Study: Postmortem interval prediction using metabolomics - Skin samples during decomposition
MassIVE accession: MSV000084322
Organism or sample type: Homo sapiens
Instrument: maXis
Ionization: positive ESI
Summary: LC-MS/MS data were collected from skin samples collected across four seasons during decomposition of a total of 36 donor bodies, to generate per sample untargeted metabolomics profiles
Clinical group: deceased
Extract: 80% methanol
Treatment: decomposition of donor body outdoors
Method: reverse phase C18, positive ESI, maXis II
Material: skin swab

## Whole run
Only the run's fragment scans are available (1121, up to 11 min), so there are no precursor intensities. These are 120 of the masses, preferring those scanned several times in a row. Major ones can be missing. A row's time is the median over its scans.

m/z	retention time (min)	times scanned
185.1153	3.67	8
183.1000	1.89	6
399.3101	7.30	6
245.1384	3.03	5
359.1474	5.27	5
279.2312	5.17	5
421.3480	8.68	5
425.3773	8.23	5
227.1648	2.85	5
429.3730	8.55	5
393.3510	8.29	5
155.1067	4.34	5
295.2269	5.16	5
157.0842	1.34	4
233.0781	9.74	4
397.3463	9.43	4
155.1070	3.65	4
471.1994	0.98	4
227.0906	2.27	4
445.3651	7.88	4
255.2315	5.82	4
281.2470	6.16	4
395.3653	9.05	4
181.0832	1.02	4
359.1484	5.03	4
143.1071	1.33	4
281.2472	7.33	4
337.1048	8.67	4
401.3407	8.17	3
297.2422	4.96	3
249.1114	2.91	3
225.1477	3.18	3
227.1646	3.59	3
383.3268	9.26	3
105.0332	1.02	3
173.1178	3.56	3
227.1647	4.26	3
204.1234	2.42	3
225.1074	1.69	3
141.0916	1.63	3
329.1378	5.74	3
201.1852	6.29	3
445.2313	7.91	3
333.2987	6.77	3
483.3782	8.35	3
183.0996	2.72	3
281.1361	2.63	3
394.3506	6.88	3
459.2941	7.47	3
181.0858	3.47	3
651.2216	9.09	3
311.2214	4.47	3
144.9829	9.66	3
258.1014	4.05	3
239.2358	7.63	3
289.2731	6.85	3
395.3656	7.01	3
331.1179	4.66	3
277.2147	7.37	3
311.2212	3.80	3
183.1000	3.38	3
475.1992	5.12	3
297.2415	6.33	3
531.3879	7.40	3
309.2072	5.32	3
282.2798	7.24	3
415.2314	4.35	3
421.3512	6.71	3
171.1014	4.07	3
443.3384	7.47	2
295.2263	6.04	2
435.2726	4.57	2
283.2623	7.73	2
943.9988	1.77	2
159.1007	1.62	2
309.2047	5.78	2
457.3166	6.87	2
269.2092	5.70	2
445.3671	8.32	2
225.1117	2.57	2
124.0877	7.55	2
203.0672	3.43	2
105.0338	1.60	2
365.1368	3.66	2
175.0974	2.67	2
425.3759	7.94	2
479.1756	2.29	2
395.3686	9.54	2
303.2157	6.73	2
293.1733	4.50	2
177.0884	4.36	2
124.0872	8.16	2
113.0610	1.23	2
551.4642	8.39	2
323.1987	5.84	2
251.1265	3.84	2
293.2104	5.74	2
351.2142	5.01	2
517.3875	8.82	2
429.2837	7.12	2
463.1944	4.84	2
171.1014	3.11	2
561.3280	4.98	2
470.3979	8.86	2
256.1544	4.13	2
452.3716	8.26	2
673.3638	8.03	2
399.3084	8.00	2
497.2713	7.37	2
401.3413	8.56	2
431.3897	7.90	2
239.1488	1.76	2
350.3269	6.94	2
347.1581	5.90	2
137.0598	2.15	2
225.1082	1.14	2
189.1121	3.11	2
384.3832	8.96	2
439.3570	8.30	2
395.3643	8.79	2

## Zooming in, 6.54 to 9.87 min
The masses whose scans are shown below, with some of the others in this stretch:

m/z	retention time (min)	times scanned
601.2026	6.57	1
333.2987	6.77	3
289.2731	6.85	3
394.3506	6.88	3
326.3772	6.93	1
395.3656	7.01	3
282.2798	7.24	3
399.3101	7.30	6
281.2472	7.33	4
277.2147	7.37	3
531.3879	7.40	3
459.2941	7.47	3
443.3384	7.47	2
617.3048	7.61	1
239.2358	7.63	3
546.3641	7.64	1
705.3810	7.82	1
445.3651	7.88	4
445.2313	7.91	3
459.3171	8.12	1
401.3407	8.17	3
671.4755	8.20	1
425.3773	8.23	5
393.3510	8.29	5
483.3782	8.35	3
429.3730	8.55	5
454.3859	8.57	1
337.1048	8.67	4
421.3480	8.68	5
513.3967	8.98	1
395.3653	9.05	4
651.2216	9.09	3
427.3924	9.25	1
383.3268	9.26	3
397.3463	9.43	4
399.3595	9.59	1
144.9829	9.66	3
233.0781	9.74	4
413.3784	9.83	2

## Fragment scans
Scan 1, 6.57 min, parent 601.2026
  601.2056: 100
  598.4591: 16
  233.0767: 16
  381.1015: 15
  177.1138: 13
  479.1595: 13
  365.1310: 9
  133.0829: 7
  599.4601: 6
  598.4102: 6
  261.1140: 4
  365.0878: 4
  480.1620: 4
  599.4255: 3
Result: Best ion formula, uncertain: C32H34NaO10+. This ion alone may not settle the call.

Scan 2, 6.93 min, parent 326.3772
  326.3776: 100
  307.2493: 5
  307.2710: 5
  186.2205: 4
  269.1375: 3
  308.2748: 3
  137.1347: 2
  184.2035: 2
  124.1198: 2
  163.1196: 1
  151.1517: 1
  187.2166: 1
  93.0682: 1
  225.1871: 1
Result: Best ion formula, uncertain: C22H48N+.

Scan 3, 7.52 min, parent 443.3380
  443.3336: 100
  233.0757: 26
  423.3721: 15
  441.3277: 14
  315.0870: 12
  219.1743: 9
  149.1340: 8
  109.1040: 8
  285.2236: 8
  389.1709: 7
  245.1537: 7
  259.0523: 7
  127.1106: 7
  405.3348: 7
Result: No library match. Formula: undetermined. Low-mass fragments fit 149.1340 C11H17+.

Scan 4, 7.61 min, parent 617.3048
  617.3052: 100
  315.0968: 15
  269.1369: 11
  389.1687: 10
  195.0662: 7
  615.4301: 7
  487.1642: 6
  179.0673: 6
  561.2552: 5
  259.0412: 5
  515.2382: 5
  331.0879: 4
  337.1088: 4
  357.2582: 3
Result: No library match. Formula: undetermined.

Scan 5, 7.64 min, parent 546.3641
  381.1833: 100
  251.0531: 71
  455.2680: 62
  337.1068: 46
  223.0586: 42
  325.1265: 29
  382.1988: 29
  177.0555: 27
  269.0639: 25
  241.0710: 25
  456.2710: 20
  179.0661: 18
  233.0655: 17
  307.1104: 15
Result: Best ion formula, uncertain: C28H52NO9+. This ion alone may not settle the call. Much of the strong signal is not assigned to this ion.

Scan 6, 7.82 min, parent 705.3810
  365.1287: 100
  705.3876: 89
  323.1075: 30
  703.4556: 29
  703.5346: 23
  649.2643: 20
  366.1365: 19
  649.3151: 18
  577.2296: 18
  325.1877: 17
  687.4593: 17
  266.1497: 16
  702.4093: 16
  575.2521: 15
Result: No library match. Candidate ion formulas, none certain: C38H57O12+, score 0.15.

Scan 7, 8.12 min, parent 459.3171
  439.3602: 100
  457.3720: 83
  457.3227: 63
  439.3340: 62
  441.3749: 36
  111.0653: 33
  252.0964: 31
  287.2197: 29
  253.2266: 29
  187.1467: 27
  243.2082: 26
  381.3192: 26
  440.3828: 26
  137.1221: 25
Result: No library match. Formula: undetermined.

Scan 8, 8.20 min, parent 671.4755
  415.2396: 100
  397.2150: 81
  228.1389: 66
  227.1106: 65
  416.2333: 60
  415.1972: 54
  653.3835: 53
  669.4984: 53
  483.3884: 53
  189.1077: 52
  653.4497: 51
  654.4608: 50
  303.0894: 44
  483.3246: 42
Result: Best ion formula, uncertain: C37H67O10+. A better scan would help confirm this. Much of the strong signal is not assigned to this ion.

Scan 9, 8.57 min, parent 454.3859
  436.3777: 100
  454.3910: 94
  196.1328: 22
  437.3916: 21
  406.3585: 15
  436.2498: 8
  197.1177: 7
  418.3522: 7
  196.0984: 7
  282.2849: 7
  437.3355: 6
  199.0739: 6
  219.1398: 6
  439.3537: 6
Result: The ion is C27H52NO4+. A better scan would help confirm this.
Annotated peaks:
  196.0984 C10H14NO3+
  196.1328 C11H18NO2+
  197.1177 C11H17O3+
  219.1398 C14H19O2+
  436.3777 C27H50NO3+ (loss of H2O)
  454.3910 precursor

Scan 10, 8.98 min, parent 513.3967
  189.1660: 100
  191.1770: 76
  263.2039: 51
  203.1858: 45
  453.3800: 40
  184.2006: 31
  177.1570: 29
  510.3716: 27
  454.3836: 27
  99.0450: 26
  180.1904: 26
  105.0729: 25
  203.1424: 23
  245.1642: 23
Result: The ion is C33H53O4+. A better scan would help confirm this. Much of the strong signal is not assigned to this ion.

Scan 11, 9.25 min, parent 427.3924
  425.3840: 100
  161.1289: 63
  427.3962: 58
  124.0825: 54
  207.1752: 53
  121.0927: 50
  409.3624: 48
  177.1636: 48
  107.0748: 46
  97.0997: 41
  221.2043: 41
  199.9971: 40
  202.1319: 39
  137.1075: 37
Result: The ion is C30H51O+. A better scan would help confirm this. Much of the strong signal is not assigned to this ion.

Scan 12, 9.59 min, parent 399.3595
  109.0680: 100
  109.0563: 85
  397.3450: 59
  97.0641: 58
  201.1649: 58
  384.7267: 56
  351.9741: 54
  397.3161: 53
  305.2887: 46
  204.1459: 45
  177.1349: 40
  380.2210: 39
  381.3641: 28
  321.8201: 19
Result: Best ion formula, uncertain: C28H47O+. This spectrum alone may not be enough to confirm it.

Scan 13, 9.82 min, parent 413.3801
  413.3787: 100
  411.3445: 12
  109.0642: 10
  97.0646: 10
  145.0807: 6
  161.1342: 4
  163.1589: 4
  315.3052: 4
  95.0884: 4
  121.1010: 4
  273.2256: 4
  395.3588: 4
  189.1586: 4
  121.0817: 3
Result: Best ion formula, uncertain: C29H49O+. A better scan would help confirm this.

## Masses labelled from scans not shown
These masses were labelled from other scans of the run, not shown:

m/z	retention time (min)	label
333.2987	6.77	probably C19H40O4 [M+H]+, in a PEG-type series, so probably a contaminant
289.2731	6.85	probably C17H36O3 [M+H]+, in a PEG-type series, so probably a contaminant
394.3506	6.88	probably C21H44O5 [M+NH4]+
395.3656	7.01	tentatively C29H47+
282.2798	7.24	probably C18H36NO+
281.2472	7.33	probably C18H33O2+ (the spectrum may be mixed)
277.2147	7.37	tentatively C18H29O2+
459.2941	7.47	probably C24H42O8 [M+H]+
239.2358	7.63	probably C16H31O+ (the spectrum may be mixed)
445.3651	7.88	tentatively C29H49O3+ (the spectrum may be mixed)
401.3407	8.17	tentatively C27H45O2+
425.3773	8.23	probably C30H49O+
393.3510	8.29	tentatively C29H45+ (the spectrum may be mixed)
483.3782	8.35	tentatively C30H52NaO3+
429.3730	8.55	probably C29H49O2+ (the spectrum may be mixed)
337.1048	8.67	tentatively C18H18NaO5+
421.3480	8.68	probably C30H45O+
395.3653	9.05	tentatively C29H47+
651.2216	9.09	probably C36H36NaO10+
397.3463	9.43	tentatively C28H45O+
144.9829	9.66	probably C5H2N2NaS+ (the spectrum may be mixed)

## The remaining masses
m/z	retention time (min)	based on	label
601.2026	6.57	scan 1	tentatively C32H34NaO10+
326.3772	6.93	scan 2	tentatively C22H48N+
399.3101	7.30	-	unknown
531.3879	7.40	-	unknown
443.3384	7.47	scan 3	unknown
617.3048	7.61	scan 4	unknown
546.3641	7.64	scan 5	tentatively C28H52NO9+ (the spectrum may be mixed)
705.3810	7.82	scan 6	unknown
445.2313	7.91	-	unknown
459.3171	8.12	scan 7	unknown
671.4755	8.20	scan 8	tentatively C37H67O10+ (the spectrum may be mixed)
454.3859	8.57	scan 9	probably C27H52NO4+
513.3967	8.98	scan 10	probably C33H53O4+ (the spectrum may be mixed)
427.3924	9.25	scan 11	probably C30H51O+ (the spectrum may be mixed)
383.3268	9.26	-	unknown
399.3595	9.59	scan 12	tentatively C28H47O+
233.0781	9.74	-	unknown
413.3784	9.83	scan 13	tentatively C29H49O+